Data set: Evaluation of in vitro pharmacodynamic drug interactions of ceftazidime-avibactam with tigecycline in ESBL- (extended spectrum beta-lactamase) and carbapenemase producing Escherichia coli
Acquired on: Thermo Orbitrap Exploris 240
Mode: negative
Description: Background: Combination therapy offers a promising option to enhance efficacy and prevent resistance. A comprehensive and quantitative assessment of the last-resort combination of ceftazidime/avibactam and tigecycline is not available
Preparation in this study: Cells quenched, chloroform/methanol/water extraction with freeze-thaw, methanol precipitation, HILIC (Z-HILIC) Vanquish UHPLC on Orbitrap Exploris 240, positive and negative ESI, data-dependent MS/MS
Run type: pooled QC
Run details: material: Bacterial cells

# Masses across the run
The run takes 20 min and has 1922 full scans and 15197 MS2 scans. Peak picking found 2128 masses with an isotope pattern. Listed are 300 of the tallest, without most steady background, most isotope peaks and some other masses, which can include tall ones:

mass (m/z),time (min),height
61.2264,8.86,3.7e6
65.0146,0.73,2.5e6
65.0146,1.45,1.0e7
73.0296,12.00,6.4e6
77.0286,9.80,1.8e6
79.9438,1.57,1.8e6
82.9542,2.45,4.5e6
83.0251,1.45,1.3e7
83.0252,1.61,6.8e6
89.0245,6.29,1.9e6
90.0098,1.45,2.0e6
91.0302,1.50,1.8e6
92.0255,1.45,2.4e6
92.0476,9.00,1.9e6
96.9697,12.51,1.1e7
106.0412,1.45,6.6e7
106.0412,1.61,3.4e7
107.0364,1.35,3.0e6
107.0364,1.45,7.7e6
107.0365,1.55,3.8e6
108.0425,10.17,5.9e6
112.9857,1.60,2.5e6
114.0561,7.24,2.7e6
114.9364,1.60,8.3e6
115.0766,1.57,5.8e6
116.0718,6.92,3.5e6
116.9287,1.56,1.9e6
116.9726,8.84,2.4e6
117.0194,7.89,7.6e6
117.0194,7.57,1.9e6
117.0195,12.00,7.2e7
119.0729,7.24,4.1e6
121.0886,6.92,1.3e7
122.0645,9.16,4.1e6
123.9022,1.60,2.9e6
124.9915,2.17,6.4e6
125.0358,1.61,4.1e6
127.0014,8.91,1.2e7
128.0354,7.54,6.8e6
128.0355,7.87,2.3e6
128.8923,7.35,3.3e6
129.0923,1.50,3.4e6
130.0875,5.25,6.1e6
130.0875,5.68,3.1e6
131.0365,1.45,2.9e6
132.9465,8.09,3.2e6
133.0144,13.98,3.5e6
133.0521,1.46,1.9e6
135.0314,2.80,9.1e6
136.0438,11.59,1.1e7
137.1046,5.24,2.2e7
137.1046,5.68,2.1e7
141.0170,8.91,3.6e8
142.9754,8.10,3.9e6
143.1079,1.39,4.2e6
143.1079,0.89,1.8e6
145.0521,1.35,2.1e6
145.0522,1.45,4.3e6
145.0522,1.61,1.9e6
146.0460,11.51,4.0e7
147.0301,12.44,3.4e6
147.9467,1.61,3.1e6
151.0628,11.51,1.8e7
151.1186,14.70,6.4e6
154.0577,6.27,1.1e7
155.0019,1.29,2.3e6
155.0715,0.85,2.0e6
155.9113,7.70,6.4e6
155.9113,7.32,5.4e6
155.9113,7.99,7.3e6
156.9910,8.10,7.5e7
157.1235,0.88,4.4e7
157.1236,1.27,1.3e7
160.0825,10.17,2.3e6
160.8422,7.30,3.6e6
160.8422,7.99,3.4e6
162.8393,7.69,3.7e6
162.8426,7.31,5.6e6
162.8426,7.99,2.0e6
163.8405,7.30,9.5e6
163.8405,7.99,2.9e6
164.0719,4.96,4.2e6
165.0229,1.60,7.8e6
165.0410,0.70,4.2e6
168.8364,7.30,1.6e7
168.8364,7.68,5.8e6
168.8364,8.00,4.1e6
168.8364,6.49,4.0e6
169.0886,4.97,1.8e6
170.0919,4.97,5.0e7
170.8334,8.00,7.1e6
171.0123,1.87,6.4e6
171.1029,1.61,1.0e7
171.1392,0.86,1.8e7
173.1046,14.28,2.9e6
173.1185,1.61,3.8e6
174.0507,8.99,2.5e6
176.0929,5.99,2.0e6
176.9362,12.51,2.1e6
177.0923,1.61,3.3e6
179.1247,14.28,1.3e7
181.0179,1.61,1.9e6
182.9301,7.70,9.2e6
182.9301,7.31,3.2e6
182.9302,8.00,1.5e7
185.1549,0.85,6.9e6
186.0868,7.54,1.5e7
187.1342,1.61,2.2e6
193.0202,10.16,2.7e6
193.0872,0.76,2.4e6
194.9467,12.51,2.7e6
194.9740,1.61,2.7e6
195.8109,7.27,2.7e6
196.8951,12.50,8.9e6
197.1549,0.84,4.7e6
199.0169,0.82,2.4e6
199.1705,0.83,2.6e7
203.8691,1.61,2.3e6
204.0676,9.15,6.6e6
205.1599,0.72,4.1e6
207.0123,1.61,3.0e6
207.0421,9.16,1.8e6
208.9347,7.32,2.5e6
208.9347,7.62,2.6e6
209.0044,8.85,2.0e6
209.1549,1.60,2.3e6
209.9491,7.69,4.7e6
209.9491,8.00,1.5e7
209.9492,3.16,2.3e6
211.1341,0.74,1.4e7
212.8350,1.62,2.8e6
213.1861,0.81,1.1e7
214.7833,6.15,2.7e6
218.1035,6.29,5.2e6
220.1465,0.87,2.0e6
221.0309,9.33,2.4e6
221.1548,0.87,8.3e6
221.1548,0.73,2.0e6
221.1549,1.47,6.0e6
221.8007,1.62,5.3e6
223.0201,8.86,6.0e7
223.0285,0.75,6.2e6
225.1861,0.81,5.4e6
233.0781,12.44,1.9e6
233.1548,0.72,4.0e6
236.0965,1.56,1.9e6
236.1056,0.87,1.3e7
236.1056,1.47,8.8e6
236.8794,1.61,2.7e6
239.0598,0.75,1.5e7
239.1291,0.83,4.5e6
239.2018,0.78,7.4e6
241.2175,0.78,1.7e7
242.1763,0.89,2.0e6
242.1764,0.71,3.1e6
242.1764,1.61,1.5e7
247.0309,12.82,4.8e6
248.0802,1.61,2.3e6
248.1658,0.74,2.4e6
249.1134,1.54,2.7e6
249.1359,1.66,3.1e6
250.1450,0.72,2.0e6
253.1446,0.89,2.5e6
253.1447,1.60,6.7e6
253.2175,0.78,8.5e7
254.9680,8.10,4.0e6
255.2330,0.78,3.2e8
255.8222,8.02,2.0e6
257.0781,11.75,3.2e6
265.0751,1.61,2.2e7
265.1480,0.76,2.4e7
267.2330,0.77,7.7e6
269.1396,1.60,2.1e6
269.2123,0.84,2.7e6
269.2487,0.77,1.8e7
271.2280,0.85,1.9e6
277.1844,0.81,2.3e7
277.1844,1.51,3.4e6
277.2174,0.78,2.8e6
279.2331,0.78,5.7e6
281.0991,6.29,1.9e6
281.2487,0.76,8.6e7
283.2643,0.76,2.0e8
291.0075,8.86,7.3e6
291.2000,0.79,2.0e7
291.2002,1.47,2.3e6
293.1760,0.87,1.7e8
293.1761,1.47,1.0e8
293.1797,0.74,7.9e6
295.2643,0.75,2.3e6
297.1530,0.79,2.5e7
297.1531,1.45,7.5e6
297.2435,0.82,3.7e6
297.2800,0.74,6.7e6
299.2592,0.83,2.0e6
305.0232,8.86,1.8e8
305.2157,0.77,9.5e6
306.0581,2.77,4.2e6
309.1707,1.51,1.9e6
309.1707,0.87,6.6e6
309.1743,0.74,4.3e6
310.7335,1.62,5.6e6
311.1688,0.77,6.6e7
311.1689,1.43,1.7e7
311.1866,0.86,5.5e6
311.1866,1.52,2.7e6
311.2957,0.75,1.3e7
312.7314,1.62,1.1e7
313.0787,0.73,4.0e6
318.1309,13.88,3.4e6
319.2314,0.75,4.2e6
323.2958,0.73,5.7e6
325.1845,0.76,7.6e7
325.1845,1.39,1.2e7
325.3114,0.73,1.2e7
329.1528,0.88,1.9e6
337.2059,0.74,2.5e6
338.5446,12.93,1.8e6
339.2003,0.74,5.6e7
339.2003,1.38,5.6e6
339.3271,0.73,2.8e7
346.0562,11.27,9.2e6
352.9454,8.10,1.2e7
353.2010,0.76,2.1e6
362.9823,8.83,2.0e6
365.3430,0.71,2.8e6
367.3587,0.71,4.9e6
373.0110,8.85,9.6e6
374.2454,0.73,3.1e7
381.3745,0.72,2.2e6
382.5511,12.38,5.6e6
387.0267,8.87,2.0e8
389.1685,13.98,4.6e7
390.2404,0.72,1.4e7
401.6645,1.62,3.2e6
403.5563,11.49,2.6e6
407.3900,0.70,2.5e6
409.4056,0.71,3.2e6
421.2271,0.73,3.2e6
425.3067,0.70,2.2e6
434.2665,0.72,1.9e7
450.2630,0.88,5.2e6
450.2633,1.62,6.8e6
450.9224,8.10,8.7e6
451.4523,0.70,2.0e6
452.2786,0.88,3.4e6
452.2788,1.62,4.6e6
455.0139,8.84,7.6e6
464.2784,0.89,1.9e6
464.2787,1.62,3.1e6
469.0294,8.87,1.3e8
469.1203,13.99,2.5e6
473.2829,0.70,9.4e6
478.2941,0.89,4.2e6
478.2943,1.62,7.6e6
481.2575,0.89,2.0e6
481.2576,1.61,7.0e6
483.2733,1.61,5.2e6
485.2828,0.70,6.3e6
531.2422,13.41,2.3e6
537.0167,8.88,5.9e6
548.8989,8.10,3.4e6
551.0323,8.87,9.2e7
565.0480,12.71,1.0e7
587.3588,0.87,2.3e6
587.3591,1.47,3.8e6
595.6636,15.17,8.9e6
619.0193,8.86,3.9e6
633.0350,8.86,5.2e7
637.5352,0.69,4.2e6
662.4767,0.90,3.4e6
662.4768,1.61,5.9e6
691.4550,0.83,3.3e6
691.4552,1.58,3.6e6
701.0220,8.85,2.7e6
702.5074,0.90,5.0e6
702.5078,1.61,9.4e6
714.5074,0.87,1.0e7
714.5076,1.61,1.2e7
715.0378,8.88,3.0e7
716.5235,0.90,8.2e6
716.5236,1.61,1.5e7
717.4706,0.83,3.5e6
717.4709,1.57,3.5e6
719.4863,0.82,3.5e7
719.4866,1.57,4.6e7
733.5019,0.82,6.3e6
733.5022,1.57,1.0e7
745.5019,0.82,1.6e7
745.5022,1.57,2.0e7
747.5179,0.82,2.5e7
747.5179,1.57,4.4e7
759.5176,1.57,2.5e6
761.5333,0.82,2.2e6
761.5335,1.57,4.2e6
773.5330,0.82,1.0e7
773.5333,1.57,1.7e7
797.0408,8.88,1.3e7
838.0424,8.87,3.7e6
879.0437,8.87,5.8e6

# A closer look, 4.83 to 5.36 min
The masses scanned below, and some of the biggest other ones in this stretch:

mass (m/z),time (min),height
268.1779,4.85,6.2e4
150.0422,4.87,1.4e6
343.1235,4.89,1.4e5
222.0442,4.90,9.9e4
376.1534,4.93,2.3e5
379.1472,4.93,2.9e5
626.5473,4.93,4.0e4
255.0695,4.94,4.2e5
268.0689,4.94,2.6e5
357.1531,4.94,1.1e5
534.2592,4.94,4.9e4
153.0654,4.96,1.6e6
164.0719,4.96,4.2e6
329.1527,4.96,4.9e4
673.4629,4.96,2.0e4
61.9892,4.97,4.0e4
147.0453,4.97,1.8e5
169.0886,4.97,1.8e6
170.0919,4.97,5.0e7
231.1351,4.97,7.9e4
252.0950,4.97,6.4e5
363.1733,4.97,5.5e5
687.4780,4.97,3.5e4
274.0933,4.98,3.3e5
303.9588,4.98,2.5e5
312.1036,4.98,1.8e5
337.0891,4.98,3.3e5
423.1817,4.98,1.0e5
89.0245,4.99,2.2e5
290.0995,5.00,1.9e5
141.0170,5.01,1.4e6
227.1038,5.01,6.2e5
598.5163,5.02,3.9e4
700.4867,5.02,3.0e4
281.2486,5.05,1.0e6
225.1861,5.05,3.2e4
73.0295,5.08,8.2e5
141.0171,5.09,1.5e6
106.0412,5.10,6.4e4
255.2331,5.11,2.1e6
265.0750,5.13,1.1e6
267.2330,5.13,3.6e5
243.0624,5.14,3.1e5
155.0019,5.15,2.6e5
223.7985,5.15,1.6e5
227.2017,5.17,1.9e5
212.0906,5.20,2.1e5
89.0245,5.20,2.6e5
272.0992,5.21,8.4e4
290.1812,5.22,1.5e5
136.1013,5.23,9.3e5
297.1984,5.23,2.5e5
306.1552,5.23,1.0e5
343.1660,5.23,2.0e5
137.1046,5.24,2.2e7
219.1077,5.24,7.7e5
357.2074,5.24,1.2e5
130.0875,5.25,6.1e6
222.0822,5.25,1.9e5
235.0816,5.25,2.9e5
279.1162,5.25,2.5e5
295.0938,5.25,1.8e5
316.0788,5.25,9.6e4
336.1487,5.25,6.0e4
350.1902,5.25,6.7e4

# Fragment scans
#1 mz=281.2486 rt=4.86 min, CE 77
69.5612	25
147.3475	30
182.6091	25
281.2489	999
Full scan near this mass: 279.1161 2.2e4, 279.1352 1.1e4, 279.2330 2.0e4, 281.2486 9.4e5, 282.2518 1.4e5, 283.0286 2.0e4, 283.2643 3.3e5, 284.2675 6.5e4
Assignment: Ion formula C18H33O2-; adduct and structure open. A better scan would help confirm this.

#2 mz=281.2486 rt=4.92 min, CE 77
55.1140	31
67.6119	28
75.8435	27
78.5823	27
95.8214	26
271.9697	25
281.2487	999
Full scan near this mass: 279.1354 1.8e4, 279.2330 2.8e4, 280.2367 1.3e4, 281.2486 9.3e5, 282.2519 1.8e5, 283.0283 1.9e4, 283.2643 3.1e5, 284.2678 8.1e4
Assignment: Ion formula C18H33O2-; adduct and structure open. A better scan would help confirm this.

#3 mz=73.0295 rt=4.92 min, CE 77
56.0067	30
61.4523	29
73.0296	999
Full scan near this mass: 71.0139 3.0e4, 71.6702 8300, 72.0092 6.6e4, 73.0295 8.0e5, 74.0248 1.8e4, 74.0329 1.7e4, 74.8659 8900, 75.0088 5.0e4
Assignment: Best ion formula, uncertain: C3H5O2-. A better scan would help confirm this.

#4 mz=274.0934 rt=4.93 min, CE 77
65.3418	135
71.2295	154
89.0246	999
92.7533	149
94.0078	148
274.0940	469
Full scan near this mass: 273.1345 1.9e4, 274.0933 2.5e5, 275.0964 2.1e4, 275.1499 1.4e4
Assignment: Ion C11H16NO7-, likely [M-H]- of C11H17NO7; structure open. A better scan would help confirm this. (p = 0.92).
Peak formulas, by exact mass:
  89.0246: C3H5O3-
  274.0940: precursor
Possible structures for C11H17NO7 [M-H]- (probability):
  CC(O)=NC1C2OCC(O2)C(O)C1OC(C)C(=O)O: 0.39
  CC(=O)NC1C2COC(O2)C(O)C1OC(C)C(=O)O: 0.06
  other: 0.55

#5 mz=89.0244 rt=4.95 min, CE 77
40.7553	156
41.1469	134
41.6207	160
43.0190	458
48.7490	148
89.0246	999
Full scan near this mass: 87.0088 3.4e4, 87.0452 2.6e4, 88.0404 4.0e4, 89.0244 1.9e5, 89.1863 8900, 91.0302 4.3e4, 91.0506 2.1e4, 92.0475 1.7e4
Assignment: Ion formula C3H5O3-; adduct and structure open. A better scan would help confirm this.

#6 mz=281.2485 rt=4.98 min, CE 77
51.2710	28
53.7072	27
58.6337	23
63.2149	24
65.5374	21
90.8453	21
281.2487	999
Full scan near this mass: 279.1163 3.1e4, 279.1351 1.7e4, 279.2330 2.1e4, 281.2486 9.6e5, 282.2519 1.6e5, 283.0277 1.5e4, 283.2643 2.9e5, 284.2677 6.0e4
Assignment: Ion formula C18H33O2-; adduct and structure open. A better scan would help confirm this.

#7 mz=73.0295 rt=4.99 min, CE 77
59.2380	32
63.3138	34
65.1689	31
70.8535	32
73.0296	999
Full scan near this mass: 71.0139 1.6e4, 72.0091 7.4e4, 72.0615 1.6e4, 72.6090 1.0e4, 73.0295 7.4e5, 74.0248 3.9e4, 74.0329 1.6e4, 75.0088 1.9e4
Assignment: Ion formula C3H5O2-; adduct and structure open. A better scan would help confirm this.

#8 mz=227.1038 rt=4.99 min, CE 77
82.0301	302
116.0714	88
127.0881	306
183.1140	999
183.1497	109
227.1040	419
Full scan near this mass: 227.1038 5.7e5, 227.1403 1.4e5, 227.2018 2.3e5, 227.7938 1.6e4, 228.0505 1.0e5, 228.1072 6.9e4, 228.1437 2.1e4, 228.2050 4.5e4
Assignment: Likely Pyroglutamylvaline, CC(C)C(NC(=O)C1CCC(=O)N1)C(=O)O or a close isomer (C10H16N2O4, [M-H]-). (p = 0.85).
Peak formulas, by exact mass:
  82.0301: C4H4NO-
  116.0714: C5H10NO2-
  127.0881: C6H11N2O-
  183.1140: C9H15N2O2- (CO2 lost)
  227.1040: precursor

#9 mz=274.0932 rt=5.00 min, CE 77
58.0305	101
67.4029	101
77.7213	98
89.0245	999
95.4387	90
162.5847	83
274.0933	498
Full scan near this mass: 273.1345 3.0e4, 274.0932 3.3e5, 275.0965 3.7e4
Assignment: Ion C11H16NO7-, likely [M-H]- of C11H17NO7; structure open. (p = 0.93).
Peak formulas, by exact mass:
  58.0305: C2H4NO-
  89.0245: C3H5O3-
  274.0933: precursor
Possible structures for C11H17NO7 [M-H]- (probability):
  CC(O)=NC1C2OCC(O2)C(O)C1OC(C)C(=O)O: 0.41
  CC(=O)NC1C2COC(O2)C(O)C1OC(C)C(=O)O: 0.09
  other: 0.50

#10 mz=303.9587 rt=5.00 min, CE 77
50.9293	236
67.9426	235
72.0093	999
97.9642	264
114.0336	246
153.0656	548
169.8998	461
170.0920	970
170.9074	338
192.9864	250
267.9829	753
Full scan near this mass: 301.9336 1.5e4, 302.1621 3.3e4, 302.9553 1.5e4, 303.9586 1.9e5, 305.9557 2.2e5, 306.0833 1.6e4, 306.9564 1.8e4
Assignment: Precursor loses HCl to 267.9829.

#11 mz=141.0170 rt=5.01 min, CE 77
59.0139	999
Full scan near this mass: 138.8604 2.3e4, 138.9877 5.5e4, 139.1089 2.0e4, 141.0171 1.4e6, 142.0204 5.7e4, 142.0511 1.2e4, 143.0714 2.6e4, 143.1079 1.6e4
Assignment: Best ion formula, uncertain: C4H6NaO4-. This ion alone may not settle the call. (p = 0.88).
Peak formulas, by exact mass:
  59.0139: C2H3O2- (C2H3NaO2 lost)

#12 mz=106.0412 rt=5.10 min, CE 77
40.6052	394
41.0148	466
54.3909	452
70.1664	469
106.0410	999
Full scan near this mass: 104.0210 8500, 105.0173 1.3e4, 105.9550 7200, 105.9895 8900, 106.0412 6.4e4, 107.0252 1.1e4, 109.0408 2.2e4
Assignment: Ion formula C5H4N3-; adduct and structure open. A better scan would help confirm this.

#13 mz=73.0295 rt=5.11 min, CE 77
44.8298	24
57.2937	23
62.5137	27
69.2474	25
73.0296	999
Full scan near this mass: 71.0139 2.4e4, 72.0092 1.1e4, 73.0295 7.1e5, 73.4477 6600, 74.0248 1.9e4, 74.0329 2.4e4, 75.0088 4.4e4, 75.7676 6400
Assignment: Ion formula C3H5O2-; adduct and structure open. A better scan would help confirm this.

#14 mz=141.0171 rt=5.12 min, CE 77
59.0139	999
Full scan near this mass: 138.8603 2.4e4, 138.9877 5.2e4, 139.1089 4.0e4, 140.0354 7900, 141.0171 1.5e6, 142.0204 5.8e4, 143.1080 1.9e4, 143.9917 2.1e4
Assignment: Best ion formula, uncertain: C4H6NaO4-. This ion alone may not settle the call. (p = 0.82).
Peak formulas, by exact mass:
  59.0139: C2H3O2- (C2H3NaO2 lost)

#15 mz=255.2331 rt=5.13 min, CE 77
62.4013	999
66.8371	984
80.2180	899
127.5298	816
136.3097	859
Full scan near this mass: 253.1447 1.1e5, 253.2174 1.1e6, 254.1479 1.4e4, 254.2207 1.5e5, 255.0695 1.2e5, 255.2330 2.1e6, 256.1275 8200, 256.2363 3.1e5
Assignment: Ion formula C16H31O2-; adduct and structure open. A better scan would help confirm this. Much of the strong signal is not assigned to this ion.

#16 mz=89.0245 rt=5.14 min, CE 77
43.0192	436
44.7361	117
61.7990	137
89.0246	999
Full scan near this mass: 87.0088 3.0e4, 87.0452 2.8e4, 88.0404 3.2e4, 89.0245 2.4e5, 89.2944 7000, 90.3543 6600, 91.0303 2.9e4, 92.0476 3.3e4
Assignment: Ion formula C3H5O3-; adduct and structure open. A better scan would help confirm this. (p = 0.98).
Peak formulas, by exact mass:
  43.0192: C2H3O- (CH2O2 lost)
  89.0246: precursor

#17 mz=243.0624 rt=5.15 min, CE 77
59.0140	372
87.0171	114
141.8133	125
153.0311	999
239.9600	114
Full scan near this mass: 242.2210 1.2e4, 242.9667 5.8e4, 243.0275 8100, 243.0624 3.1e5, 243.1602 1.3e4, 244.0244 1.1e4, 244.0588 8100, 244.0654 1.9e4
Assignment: Likely Pseudouridine, O=c1[nH]cc(C2OC(CO)C(O)C2O)c(=O)[nH]1 or a close isomer (C9H12N2O6, [M-H]-). (p = 0.90).
Peak formulas, by exact mass:
  59.0140: C2H3O2-
  153.0311: C6H5N2O3- (C3H6O3 lost)
Possible structures for C9H12N2O6 [M-H]- (probability):
  Pseudouridine, O=c1[nH]cc(C2OC(CO)C(O)C2O)c(=O)[nH]1: 0.48
  5-(3,4,5-trihydroxyoxan-2-yl)-1H-pyrimidine-2,4-dione, O=c1[nH]cc(C2OCC(O)C(O)C2O)c(=O)[nH]1: 0.19
  other: 0.33

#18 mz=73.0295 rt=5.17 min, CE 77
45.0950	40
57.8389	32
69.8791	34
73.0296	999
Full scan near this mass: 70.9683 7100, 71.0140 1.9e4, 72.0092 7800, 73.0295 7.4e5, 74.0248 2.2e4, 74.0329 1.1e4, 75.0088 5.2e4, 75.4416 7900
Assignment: Ion formula C3H5O2-; adduct and structure open. A better scan would help confirm this.

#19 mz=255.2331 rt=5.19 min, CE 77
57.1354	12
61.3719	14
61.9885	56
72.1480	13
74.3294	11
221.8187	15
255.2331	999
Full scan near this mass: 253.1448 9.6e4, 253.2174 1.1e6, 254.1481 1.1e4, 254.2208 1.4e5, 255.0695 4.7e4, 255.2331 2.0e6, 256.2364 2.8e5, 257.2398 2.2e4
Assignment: Ion formula C16H31O2-; adduct and structure open. A better scan would help confirm this.

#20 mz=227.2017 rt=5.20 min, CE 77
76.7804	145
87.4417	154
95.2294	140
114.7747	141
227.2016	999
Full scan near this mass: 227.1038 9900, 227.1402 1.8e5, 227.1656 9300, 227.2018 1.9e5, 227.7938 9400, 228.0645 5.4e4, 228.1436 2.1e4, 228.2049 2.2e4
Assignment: Best ion formula, uncertain: C14H27O2-. A better scan would help confirm this. The spectrum may be mixed.

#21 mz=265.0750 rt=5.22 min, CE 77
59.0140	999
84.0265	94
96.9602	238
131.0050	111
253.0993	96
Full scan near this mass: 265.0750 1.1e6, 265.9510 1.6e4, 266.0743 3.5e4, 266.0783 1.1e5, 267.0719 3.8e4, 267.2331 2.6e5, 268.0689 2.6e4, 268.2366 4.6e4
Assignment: Best ion formula, uncertain: C10H17O6S-. (p = 0.62).
Peak formulas, by exact mass:
  59.0140: C2H3O2-
  96.9602: HO4S-

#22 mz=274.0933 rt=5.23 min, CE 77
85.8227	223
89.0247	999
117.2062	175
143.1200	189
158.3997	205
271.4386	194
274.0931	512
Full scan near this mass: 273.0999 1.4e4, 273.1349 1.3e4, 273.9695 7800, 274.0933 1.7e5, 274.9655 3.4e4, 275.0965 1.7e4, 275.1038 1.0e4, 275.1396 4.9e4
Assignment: Ion C11H16NO7-, likely [M-H]- of C11H17NO7; structure open. A better scan would help confirm this. (p = 0.92).
Peak formulas, by exact mass:
  89.0247: C3H5O3-
  274.0931: precursor
Possible structures for C11H17NO7 [M-H]- (probability):
  CC(O)=NC1C2OCC(O2)C(O)C1OC(C)C(=O)O: 0.39
  CC(=O)NC1C2COC(O2)C(O)C1OC(C)C(=O)O: 0.06
  other: 0.55

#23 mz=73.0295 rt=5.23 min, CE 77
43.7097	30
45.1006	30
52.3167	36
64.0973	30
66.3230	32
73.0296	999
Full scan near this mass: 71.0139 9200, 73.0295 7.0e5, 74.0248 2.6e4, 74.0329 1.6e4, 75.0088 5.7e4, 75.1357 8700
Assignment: Best ion formula, uncertain: C3H5O2-. A better scan would help confirm this.

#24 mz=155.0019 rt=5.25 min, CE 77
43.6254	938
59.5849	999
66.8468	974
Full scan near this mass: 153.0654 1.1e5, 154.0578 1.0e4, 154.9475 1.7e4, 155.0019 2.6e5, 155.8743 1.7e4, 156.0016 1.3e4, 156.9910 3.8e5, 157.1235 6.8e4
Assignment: Best ion formula, uncertain: C3H7O5S-. This ion alone may not settle the call. Much of the strong signal is not assigned to this ion.

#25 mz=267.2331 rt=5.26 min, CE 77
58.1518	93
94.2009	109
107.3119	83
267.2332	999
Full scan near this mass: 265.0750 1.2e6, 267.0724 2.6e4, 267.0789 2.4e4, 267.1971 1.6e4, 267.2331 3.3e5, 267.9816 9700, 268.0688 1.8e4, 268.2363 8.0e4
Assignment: Best ion formula, uncertain: C17H31O2-. A better scan would help confirm this.

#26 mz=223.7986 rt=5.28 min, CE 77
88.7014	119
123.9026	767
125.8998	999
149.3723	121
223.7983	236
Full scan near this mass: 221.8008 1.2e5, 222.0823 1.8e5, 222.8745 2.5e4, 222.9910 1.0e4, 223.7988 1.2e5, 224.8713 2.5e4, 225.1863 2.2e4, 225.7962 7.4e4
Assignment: Reads as inorganic or metal-containing ion. A better scan would help confirm this. (p = 0.78)

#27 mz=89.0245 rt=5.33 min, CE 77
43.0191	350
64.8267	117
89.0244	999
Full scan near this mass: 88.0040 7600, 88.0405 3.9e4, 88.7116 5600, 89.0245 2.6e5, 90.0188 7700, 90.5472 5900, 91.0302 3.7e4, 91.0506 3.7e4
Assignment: Ion formula C3H5O3-; adduct and structure open. A better scan would help confirm this. (p = 0.98).
Peak formulas, by exact mass:
  43.0191: C2H3O- (CH2O2 lost)
  89.0244: precursor

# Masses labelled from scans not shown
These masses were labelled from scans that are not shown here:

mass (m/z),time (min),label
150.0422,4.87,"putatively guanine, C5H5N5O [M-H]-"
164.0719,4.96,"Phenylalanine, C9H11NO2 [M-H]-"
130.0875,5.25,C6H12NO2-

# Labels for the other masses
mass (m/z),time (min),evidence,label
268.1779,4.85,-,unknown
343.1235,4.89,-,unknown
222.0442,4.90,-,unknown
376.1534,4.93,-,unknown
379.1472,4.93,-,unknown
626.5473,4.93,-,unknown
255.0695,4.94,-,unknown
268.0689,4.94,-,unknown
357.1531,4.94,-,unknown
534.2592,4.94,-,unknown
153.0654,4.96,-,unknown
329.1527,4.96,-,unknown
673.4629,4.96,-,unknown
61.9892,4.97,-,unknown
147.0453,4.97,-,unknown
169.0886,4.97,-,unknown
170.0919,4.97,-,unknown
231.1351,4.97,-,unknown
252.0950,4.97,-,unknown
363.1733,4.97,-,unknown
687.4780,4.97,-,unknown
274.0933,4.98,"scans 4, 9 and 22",probably C11H17NO7 [M-H]-
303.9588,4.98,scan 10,unknown
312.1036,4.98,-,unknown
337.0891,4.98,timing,probably [M+NO3]- of the molecule that gives 274.0933 (C11H17NO7)
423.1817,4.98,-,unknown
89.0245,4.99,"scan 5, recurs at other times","probably C3H5O3- (perhaps background, or a peak's tail)"
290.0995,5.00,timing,probably [M+NO3]- of the molecule that gives 227.1038 (likely Pyroglutamylvaline or an isomer)
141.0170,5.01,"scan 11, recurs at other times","tentatively C4H6NaO4- (perhaps background, or a peak's tail)"
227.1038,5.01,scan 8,"likely Pyroglutamylvaline or an isomer, C10H16N2O4 [M-H]-"
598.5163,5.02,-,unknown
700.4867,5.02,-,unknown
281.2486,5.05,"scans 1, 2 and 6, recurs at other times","probably C18H33O2- (perhaps background, or a peak's tail)"
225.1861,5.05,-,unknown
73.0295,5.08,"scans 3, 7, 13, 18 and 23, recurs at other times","tentatively C3H5O2- (perhaps background, or a peak's tail)"
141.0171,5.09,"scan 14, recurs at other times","tentatively C4H6NaO4- (perhaps background, or a peak's tail)"
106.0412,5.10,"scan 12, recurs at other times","probably C5H4N3- (perhaps background, or a peak's tail)"
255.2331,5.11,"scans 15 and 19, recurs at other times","probably C16H31O2- (the spectrum may be mixed) (perhaps background, or a peak's tail)"
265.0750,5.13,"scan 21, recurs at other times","tentatively C10H17O6S- (perhaps background, or a peak's tail)"
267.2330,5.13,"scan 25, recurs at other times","tentatively C17H31O2- (perhaps background, or a peak's tail)"
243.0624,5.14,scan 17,"likely Pseudouridine or an isomer, C9H12N2O6 [M-H]-"
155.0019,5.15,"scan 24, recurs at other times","tentatively C3H7O5S- (the spectrum may be mixed) (perhaps background, or a peak's tail)"
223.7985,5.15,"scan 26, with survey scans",probably an isotope peak of 221.8006
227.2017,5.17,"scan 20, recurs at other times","tentatively C14H27O2- (the spectrum may be mixed) (perhaps background, or a peak's tail)"
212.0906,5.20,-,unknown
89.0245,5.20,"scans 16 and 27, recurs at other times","probably C3H5O3- (perhaps background, or a peak's tail)"
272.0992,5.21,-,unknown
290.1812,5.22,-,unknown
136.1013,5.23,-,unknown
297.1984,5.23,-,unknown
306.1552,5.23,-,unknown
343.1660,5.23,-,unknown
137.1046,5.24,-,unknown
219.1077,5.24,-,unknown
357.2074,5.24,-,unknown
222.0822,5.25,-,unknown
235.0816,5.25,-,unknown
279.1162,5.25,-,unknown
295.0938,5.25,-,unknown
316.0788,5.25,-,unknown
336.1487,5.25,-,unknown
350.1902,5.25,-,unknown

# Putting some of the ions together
- At 4.98 min, 2 masses probably come from one molecule, C11H17NO7: 274.0933 [M-H]- and 337.0891 [M+NO3]-.
- At 5.01 min, 2 masses probably come from one molecule, likely Pyroglutamylvaline or an isomer (C10H16N2O4): 227.1038 [M-H]- and 290.0995 [M+NO3]-.